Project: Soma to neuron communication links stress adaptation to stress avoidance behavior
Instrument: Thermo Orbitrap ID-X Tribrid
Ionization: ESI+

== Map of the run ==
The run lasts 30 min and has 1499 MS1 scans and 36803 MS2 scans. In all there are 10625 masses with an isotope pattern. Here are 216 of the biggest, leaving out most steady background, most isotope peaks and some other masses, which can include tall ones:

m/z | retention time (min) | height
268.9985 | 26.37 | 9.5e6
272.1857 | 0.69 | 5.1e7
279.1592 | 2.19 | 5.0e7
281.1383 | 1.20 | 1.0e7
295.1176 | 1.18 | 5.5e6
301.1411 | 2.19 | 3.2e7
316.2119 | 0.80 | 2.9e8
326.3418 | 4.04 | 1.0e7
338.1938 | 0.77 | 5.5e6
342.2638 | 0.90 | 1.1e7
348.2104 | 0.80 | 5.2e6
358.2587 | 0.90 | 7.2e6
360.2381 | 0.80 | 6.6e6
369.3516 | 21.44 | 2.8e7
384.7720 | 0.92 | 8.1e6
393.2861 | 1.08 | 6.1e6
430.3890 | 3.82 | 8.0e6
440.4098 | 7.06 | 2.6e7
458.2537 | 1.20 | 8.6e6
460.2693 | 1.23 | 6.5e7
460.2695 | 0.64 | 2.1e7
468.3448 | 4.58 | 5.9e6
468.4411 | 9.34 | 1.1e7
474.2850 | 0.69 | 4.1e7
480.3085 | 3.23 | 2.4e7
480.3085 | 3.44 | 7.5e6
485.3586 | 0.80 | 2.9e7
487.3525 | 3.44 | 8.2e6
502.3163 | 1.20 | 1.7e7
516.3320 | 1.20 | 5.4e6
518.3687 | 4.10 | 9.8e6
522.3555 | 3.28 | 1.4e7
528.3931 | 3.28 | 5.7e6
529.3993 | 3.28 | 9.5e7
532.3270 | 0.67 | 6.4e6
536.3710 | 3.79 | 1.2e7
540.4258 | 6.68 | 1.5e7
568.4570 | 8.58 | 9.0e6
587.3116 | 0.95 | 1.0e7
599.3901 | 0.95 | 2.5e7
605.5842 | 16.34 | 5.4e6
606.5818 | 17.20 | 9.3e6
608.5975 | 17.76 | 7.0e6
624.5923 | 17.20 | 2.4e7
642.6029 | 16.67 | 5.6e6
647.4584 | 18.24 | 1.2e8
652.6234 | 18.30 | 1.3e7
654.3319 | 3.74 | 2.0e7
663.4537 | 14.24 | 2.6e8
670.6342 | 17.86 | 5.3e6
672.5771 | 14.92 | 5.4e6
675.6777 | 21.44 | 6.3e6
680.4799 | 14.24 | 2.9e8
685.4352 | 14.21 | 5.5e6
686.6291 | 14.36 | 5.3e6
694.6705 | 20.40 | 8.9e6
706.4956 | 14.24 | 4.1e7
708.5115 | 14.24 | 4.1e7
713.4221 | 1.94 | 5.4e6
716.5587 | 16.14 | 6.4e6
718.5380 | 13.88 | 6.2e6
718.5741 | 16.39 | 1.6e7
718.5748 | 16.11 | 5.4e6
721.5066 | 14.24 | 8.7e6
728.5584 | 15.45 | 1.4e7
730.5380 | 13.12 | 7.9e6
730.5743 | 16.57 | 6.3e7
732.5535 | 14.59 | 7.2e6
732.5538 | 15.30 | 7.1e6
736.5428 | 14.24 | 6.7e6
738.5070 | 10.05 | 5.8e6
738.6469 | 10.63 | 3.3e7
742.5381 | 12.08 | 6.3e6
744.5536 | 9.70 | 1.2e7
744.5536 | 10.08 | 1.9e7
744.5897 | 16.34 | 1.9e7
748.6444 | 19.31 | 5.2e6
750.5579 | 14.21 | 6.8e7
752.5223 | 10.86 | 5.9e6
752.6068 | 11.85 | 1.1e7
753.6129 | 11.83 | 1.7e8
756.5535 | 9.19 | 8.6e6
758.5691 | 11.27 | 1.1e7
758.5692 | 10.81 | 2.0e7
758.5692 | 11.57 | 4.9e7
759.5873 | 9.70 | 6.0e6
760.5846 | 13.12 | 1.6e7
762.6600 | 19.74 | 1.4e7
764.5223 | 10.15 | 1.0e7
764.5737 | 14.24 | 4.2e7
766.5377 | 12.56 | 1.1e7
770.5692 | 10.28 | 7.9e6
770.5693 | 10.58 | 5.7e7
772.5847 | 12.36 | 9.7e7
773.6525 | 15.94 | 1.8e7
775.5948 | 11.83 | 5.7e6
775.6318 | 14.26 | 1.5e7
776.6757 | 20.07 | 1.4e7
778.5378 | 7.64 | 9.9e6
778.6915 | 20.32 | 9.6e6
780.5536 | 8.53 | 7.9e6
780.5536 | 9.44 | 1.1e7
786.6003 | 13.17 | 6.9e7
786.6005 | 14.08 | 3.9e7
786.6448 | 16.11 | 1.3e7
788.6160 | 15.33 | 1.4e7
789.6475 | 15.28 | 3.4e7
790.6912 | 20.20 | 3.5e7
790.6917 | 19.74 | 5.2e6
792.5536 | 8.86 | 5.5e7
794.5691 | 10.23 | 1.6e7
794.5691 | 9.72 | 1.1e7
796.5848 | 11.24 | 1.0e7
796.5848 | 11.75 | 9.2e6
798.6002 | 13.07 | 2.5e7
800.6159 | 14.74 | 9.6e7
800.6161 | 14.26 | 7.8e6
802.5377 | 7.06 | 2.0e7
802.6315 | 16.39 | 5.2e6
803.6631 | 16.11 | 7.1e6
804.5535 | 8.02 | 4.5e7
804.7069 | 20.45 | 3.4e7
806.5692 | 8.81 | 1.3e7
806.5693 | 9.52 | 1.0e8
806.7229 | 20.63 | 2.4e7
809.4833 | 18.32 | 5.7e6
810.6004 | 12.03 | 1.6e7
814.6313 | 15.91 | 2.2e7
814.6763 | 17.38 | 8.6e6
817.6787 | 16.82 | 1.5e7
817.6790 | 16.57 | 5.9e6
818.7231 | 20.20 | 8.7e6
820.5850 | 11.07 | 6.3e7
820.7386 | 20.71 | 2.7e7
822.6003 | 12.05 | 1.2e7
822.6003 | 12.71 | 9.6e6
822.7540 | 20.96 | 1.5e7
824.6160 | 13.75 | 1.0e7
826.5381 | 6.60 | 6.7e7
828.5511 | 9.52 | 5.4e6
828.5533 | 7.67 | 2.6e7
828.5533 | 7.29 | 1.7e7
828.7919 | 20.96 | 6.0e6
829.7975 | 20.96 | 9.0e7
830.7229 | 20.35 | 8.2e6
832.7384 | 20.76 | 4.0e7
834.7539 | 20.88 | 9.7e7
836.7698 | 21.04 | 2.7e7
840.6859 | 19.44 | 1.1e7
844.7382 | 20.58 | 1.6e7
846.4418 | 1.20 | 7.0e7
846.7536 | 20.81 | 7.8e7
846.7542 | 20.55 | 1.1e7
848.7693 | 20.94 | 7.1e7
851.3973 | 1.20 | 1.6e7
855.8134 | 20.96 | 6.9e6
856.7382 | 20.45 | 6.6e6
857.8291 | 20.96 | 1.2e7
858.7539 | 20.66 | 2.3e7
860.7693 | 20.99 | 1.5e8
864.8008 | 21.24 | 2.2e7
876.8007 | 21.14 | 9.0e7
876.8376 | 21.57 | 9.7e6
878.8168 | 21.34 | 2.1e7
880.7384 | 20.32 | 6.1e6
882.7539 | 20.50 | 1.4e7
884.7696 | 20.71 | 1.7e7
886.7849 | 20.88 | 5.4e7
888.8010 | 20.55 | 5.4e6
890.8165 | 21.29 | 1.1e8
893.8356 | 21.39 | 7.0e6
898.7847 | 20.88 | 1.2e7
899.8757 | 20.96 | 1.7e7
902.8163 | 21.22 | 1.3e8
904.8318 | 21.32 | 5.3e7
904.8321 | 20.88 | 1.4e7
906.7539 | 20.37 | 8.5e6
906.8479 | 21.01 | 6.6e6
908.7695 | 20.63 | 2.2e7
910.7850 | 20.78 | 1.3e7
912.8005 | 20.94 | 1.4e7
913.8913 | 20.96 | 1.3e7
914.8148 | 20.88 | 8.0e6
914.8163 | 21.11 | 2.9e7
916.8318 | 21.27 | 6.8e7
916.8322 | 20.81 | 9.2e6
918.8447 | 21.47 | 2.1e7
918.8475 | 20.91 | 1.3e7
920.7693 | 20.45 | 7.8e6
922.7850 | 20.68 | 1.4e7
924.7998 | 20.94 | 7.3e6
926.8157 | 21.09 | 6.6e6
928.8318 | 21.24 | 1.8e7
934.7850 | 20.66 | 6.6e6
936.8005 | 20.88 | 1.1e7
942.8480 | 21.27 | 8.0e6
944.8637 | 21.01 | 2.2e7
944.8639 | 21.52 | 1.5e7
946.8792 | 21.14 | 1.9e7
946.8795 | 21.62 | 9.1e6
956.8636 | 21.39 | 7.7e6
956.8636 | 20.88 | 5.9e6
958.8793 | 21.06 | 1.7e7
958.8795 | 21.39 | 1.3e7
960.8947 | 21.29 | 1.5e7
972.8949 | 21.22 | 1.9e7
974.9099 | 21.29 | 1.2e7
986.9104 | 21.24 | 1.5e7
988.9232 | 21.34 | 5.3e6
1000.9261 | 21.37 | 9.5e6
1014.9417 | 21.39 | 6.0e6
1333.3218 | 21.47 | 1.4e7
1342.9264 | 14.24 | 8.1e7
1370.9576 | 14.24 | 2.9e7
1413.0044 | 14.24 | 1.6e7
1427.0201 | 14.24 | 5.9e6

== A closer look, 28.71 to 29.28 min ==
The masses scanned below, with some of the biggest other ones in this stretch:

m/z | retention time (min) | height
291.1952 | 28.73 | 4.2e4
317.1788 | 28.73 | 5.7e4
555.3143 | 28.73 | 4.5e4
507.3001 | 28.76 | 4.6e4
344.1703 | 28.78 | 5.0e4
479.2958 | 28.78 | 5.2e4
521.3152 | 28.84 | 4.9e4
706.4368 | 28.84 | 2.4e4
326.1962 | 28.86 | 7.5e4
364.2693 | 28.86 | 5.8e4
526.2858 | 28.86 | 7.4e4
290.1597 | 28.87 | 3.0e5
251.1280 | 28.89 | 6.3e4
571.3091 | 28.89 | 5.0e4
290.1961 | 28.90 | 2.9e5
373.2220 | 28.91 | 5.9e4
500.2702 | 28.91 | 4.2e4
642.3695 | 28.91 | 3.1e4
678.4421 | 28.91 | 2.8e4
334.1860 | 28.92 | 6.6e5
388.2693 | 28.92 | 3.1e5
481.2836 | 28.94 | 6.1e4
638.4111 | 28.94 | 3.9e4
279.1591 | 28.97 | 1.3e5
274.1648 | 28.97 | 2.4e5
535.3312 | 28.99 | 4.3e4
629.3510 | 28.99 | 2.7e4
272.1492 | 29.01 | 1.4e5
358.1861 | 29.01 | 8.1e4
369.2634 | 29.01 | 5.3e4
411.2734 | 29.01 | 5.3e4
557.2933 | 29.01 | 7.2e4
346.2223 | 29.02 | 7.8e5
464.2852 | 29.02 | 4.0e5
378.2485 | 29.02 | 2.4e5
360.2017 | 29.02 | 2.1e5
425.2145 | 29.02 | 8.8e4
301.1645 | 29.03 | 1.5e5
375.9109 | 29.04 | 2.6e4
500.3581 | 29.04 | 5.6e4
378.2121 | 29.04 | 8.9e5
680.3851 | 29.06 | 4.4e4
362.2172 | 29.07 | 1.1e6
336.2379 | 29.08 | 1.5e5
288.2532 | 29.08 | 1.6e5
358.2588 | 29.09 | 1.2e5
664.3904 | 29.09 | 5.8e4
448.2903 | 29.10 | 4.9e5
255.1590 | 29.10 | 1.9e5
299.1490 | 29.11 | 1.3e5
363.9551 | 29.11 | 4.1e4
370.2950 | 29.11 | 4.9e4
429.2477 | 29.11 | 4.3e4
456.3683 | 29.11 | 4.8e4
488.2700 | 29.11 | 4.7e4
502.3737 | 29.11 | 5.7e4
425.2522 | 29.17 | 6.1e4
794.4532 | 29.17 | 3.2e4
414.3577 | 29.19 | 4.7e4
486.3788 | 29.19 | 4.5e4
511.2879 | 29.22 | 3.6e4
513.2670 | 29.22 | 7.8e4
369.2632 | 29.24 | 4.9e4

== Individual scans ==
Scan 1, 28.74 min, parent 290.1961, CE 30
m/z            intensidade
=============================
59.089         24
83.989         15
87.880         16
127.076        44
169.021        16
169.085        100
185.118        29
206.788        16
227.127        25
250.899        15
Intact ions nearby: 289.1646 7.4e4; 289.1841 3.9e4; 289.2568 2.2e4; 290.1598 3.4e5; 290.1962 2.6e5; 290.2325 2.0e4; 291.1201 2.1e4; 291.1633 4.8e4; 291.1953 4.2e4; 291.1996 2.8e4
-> Ion formula probably C14H28NO5+. A better scan would help confirm this. Much of the strong signal is not assigned to this ion. The spectrum may be mixed.

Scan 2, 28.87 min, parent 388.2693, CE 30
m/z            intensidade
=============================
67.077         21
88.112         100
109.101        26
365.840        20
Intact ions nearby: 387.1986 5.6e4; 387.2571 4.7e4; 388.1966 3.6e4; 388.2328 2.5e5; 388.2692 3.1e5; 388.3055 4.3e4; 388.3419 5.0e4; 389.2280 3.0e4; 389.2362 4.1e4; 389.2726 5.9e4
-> The ion is C20H38NO6+. (p = 0.90).
Peaks:
  88.112 C5H14N+
  109.101 C8H13+

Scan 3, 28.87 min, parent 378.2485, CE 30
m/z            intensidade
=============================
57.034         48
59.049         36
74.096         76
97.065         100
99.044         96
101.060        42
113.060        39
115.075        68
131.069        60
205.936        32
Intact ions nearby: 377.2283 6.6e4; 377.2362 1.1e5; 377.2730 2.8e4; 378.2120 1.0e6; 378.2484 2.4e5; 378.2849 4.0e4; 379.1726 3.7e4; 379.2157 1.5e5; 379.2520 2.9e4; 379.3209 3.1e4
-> The ion is C18H36NO7+. (p = 0.90).
Peaks:
  57.034 C3H5O+
  59.049 C3H7O+
  97.065 C6H9O+
  99.044 C5H7O2+
  101.060 C5H9O2+
  113.060 C6H9O2+
  115.075 C6H11O2+
  131.069 C6H11O3+

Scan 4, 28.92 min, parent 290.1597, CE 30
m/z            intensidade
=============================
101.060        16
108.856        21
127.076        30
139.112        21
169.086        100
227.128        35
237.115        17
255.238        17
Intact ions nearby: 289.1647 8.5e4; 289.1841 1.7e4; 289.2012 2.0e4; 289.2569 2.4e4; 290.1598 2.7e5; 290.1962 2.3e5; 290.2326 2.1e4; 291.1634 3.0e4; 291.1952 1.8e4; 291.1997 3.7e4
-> The ion is C13H24NO6+. (p = 0.95).
Peaks:
  101.060 C5H9O2+
  127.076 C7H11O2+
  139.112 C9H15O+
  169.086 C9H13O3+
  227.128 C12H19O4+

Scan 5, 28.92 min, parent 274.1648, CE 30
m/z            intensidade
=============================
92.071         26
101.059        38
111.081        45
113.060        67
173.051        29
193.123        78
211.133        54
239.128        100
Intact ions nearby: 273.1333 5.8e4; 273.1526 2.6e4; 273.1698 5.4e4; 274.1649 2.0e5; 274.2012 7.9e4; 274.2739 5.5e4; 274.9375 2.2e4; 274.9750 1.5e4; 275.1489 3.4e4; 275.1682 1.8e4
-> The ion is C13H24NO5+. (p = 0.99).
Peaks:
  101.059 C5H9O2+
  111.081 C7H11O+
  113.060 C6H9O2+
  193.123 C12H17O2+
  211.133 C12H19O3+
  239.128 C13H19O4+

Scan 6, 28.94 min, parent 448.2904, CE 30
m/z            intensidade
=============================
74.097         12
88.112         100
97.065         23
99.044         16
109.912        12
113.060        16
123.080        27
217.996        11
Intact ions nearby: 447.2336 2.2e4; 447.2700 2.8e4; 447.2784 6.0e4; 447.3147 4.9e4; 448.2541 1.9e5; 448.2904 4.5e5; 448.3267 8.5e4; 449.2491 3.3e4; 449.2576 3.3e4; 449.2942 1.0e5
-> Ion formula probably C22H42NO8+. (p = 0.51).
Peaks:
  74.097 C4H12N+
  88.112 C5H14N+
  97.065 C6H9O+
  99.044 C5H7O2+
  113.060 C6H9O2+
  123.080 C8H11O+

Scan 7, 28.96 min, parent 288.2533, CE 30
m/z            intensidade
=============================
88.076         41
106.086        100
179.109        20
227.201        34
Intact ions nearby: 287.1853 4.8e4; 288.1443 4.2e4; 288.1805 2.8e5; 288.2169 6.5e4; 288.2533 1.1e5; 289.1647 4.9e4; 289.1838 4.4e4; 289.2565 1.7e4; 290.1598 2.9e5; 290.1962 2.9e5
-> Lauryl diethanolamide, CCCCCCCCCCCC(=O)N(CCO)CCO or a close isomer (C16H33NO3, [M+H]+). (p = 0.98).
Peaks:
  88.076 C4H10NO+
  106.086 C4H12NO2+
  227.201 C14H27O2+
Structure candidates for C16H33NO3 [M+H]+, most likely first:
  Lauryl diethanolamide, CCCCCCCCCCCC(=O)N(CCO)CCO (0.16)
  something else (0.84)

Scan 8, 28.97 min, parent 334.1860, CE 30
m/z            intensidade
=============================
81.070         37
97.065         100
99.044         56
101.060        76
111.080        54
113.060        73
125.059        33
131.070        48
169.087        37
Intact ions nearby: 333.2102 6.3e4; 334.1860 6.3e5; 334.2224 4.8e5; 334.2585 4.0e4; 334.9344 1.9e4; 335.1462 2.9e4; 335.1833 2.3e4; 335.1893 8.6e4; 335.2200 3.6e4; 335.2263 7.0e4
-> The ion is C15H28NO7+. (p = 0.97).
Peaks:
  81.070 C6H9+
  97.065 C6H9O+
  99.044 C5H7O2+
  101.060 C5H9O2+
  111.080 C7H11O+
  113.060 C6H9O2+
  125.059 C7H9O2+
  131.070 C6H11O3+

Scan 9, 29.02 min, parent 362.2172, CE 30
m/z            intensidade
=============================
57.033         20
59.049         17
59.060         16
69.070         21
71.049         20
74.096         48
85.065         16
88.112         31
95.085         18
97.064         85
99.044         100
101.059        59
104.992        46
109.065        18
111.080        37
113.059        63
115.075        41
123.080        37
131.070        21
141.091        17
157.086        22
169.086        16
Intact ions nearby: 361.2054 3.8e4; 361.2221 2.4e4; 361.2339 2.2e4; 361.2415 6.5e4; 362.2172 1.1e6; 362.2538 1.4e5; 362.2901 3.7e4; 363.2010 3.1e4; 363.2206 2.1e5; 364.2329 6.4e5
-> The ion is C17H32NO7+. (p = 0.98).
Peaks:
  57.033 C3H5O+
  59.049 C3H7O+
  69.070 C5H9+
  71.049 C4H7O+
  85.065 C5H9O+
  95.085 C7H11+
  97.064 C6H9O+
  99.044 C5H7O2+
  101.059 C5H9O2+
  109.065 C7H9O+
  111.080 C7H11O+
  113.059 C6H9O2+
  115.075 C6H11O2+
  123.080 C8H11O+
  131.070 C6H11O3+
  141.091 C8H13O2+
  157.086 C8H13O3+
  169.086 C9H13O3+

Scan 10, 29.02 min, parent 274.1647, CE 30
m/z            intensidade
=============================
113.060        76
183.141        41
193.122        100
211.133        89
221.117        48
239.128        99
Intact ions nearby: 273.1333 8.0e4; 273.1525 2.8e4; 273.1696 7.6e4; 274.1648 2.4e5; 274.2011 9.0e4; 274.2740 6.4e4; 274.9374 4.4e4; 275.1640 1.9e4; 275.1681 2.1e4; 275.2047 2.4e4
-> C13H24NO5+; most likely C13H20O5 as [M+NH4]+. No structure assigned. (p = 0.98).
Peaks:
  113.060 C6H9O2+
  193.122 C12H17O2+
  211.133 C12H19O3+
  221.117 C13H17O3+
  239.128 C13H19O4+

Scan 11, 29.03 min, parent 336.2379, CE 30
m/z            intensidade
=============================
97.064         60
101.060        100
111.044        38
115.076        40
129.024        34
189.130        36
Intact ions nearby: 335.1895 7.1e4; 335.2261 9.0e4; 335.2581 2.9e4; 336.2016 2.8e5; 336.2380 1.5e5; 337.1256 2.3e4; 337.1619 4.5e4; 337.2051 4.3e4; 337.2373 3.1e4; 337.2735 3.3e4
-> The ion is C16H34NO6+. (p = 0.99).
Peaks:
  97.064 C6H9O+
  101.060 C5H9O2+
  111.044 C6H7O2+
  115.076 C6H11O2+

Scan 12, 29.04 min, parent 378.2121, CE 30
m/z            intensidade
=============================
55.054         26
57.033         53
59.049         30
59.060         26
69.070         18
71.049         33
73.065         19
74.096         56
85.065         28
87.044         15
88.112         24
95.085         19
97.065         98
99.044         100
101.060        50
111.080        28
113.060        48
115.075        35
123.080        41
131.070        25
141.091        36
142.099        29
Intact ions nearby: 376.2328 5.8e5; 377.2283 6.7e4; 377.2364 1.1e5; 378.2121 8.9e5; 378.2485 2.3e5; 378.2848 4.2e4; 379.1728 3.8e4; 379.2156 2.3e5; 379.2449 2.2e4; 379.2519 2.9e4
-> The ion is C17H32NO8+. (p = 0.91).
Peaks:
  55.054 C4H7+
  57.033 C3H5O+
  59.049 C3H7O+
  69.070 C5H9+
  71.049 C4H7O+
  73.065 C4H9O+
  85.065 C5H9O+
  87.044 C4H7O2+
  95.085 C7H11+
  97.065 C6H9O+
  99.044 C5H7O2+
  101.060 C5H9O2+
  111.080 C7H11O+
  113.060 C6H9O2+
  115.075 C6H11O2+
  123.080 C8H11O+
  131.070 C6H11O3+
  141.091 C8H13O2+

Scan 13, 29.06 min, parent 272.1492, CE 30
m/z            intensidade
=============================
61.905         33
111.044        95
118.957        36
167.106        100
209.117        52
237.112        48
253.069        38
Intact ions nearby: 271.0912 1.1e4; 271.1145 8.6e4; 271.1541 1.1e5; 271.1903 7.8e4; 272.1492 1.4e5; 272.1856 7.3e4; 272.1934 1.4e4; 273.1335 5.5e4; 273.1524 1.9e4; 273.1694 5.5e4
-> C13H22NO5+; most likely C13H18O5 as [M+NH4]+. No structure assigned. (p = 0.94).
Peaks:
  111.044 C6H7O2+
  167.106 C10H15O2+
  209.117 C12H17O3+
  237.112 C13H17O4+

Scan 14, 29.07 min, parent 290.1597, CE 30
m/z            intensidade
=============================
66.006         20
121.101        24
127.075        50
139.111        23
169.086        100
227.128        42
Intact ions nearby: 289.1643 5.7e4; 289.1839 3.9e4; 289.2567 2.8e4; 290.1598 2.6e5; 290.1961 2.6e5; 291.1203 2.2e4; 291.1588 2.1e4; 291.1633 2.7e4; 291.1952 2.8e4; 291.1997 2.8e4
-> The ion is C13H24NO6+. (p = 0.95).
Peaks:
  121.101 C9H13+
  127.075 C7H11O2+
  139.111 C9H15O+
  169.086 C9H13O3+
  227.128 C12H19O4+

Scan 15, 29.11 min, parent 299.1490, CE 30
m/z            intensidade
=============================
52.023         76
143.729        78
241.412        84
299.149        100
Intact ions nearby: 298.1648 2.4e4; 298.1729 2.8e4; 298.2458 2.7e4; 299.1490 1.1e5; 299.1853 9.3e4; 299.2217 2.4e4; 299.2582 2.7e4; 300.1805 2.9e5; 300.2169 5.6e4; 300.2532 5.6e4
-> Ion formula probably C15H23O6+. This ion alone may not settle the call. Much of the strong signal is not assigned to this ion. The spectrum may be mixed.

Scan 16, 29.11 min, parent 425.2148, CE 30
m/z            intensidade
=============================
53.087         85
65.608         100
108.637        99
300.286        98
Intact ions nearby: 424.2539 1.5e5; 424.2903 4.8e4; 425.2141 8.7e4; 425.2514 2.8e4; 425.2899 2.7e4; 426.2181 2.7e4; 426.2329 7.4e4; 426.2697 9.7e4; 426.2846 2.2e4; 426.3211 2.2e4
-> Ion formula probably C20H34NaO8+. This ion alone may not settle the call. Much of the strong signal is not assigned to this ion.

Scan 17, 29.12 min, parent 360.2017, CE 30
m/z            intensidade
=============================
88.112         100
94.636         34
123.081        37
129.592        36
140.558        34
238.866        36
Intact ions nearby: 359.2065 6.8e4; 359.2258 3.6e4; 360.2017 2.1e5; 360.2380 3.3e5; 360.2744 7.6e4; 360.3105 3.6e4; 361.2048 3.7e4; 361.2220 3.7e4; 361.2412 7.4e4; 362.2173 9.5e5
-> Ion formula probably C17H30NO7+. A better scan would help confirm this. Much of the strong signal is not assigned to this ion. The spectrum may be mixed.

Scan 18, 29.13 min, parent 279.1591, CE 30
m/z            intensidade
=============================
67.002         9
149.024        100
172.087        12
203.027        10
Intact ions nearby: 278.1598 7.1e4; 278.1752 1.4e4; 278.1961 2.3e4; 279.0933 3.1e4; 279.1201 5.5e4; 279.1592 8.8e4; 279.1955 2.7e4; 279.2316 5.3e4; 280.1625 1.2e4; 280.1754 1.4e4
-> C16H23O4+; most likely C16H22O4 as [M+H]+. No structure assigned. (p = 0.70) The spectrum may be mixed.
Peaks:
  149.024 C8H5O3+
Structure candidates for C16H22O4 [M+H]+, most likely first:
  Dibutyl phthalate, CCCCOC(=O)c1ccccc1C(=O)OCCCC (0.26)
  Octyl hydrogen phthalate, CCCCCCCCOC(=O)c1ccccc1C(=O)O (0.04)
  Diisobutyl phthalate, CC(C)COC(=O)c1ccccc1C(=O)OCC(C)C (0.04)
  something else (0.66)

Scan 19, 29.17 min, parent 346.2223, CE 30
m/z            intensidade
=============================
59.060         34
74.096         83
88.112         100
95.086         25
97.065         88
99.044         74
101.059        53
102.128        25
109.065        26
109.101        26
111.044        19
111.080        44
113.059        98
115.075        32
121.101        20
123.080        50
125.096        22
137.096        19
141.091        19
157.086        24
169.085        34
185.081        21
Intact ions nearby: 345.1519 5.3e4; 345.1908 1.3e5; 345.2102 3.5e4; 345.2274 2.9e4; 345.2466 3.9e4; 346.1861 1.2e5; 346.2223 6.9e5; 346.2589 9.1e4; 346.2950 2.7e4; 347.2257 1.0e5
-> Ion formula probably C17H32NO6+. A better scan would help confirm this. (p = 0.88).
Peaks:
  74.096 C4H12N+
  88.112 C5H14N+
  95.086 C7H11+
  97.065 C6H9O+
  99.044 C5H7O2+
  101.059 C5H9O2+
  102.128 C6H16N+
  109.065 C7H9O+
  109.101 C8H13+
  111.044 C6H7O2+
  111.080 C7H11O+
  113.059 C6H9O2+
  115.075 C6H11O2+
  121.101 C9H13+
  123.080 C8H11O+
  125.096 C8H13O+
  137.096 C9H13O+
  141.091 C8H13O2+
  157.086 C8H13O3+
  169.085 C9H13O3+
  185.081 C9H13O4+

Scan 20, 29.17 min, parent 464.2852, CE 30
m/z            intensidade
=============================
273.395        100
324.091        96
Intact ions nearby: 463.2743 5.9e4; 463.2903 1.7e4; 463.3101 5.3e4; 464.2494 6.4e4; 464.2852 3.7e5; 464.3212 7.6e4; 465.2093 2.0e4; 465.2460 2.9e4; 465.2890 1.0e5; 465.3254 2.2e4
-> Ion formula probably C22H42NO9+. A better scan would help confirm this. Much of the strong signal is not assigned to this ion.

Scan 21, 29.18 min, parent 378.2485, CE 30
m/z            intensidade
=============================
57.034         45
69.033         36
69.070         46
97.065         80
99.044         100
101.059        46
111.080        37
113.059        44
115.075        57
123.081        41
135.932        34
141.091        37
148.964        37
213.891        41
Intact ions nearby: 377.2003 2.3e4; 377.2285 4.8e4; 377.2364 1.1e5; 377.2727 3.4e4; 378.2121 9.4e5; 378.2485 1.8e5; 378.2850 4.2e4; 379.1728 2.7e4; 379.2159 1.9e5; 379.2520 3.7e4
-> C18H36NO7+; most likely C18H32O7 as [M+NH4]+. No structure assigned. (p = 0.86) The spectrum may be mixed.
Peaks:
  57.034 C3H5O+
  69.033 C4H5O+
  69.070 C5H9+
  97.065 C6H9O+
  99.044 C5H7O2+
  101.059 C5H9O2+
  111.080 C7H11O+
  113.059 C6H9O2+
  115.075 C6H11O2+
  123.081 C8H11O+
  141.091 C8H13O2+

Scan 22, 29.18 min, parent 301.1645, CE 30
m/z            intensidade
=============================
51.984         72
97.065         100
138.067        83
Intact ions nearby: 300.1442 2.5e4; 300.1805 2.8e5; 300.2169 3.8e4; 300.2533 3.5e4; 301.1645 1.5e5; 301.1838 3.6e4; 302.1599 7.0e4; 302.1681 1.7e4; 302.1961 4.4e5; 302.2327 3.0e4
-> Ion formula probably C15H25O6+. This ion alone may not settle the call. (p = 0.89).
Peaks:
  97.065 C6H9O+
  138.067 C8H10O2+•

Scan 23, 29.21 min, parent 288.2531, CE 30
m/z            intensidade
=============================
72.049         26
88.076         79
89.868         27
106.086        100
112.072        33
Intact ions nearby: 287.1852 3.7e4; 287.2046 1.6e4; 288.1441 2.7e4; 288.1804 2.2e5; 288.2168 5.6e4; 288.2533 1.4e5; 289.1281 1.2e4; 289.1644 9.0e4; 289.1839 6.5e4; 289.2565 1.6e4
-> [M+H]+ of C16H33NO3; a weak lead is Lauryl diethanolamide, CCCCCCCCCCCC(=O)N(CCO)CCO or something close to it. (p = 0.64) The spectrum may be mixed.
Peaks:
  88.076 C4H10NO+
  106.086 C4H12NO2+
Structure candidates for C16H33NO3 [M+H]+, most likely first:
  Lauryl diethanolamide, CCCCCCCCCCCC(=O)N(CCO)CCO (0.32)
  something else (0.68)

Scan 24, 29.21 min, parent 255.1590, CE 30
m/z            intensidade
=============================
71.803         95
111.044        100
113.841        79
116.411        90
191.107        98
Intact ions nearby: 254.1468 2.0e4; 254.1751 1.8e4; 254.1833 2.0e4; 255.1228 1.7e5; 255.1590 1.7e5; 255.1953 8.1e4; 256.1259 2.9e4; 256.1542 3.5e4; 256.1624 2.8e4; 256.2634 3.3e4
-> Ion formula probably C14H23O4+. A better scan would help confirm this. Much of the strong signal is not assigned to this ion. The spectrum may be mixed.

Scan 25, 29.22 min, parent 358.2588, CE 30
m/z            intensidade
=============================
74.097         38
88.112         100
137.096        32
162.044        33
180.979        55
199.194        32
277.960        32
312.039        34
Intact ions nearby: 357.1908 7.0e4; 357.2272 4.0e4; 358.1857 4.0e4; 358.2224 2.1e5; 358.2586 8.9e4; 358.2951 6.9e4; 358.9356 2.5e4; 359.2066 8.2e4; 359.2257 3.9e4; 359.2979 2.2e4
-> Ion formula probably C19H36NO5+. A better scan would help confirm this. The spectrum may be mixed.

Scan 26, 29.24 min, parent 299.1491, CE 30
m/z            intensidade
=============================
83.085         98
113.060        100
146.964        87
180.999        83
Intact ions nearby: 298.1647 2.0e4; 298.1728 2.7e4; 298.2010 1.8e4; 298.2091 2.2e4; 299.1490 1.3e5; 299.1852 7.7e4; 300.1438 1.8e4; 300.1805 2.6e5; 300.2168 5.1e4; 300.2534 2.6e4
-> Ion formula probably C15H23O6+. This ion alone may not settle the call. (p = 0.84).
Peaks:
  83.085 C6H11+
  113.060 C6H9O2+

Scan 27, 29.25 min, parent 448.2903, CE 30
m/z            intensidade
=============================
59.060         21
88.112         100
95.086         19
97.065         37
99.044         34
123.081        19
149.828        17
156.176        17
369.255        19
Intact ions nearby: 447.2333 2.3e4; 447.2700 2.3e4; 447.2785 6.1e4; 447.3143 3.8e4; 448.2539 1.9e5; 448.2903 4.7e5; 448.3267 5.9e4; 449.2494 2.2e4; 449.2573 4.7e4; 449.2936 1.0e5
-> Ion formula probably C22H42NO8+. (p = 0.51).
Peaks:
  88.112 C5H14N+
  95.086 C7H11+
  97.065 C6H9O+
  99.044 C5H7O2+
  123.081 C8H11O+

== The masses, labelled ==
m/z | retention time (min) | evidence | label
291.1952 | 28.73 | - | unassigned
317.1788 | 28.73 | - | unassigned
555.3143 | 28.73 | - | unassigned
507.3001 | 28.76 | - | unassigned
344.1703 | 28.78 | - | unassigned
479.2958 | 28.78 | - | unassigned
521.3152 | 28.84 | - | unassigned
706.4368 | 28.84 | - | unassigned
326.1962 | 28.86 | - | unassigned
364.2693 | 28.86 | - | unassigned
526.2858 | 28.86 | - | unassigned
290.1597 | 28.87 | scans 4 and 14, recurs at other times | C13H24NO6+ (perhaps background, or a peak's tail)
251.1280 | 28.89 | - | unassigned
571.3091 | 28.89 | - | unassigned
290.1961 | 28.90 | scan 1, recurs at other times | tentatively C14H28NO5+ (the spectrum may be mixed) (perhaps background, or a peak's tail)
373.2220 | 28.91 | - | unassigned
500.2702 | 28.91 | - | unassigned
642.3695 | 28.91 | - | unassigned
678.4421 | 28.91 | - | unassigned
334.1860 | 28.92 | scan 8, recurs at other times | C15H28NO7+ (perhaps background, or a peak's tail)
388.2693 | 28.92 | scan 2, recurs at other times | C20H38NO6+ (perhaps background, or a peak's tail)
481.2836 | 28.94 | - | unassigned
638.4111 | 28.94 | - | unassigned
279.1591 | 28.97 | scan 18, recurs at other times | probably C16H22O4 [M+H]+ (the spectrum may be mixed) (perhaps background, or a peak's tail)
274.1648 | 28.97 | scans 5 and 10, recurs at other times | probably C13H20O5 [M+NH4]+ (perhaps background, or a peak's tail)
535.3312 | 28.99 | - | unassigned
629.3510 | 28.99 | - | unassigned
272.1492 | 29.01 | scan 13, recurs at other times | probably C13H18O5 [M+NH4]+ (perhaps background, or a peak's tail)
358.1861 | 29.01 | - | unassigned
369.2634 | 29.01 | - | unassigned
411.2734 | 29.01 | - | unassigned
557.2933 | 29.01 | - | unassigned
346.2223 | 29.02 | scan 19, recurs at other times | tentatively C17H32NO6+ (perhaps background, or a peak's tail)
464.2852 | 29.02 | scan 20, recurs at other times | tentatively C22H42NO9+ (the spectrum may be mixed) (perhaps background, or a peak's tail)
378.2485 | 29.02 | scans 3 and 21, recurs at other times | probably C18H32O7 [M+NH4]+ (the spectrum may be mixed) (perhaps background, or a peak's tail)
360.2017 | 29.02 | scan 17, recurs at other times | tentatively C17H30NO7+ (the spectrum may be mixed) (perhaps background, or a peak's tail)
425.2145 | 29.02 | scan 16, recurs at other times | tentatively C20H34NaO8+ (the spectrum may be mixed) (perhaps background, or a peak's tail)
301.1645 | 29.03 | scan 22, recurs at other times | tentatively C15H25O6+ (perhaps background, or a peak's tail)
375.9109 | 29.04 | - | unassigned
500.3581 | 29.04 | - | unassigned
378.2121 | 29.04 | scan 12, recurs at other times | C17H32NO8+ (perhaps background, or a peak's tail)
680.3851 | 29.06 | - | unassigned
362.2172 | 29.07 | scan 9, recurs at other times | C17H32NO7+ (perhaps background, or a peak's tail)
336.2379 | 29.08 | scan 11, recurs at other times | C16H34NO6+ (perhaps background, or a peak's tail)
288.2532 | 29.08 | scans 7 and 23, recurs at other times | Lauryl diethanolamide or an isomer, C16H33NO3 [M+H]+, usually a lab contaminant (perhaps background, or a peak's tail)
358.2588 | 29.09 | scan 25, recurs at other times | tentatively C19H36NO5+ (the spectrum may be mixed) (perhaps background, or a peak's tail)
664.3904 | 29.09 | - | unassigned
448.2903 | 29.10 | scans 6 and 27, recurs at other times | tentatively C22H42NO8+ (perhaps background, or a peak's tail)
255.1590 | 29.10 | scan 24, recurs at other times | tentatively C14H23O4+ (the spectrum may be mixed) (perhaps background, or a peak's tail)
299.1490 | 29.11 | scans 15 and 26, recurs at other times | tentatively C15H23O6+ (the spectrum may be mixed) (perhaps background, or a peak's tail)
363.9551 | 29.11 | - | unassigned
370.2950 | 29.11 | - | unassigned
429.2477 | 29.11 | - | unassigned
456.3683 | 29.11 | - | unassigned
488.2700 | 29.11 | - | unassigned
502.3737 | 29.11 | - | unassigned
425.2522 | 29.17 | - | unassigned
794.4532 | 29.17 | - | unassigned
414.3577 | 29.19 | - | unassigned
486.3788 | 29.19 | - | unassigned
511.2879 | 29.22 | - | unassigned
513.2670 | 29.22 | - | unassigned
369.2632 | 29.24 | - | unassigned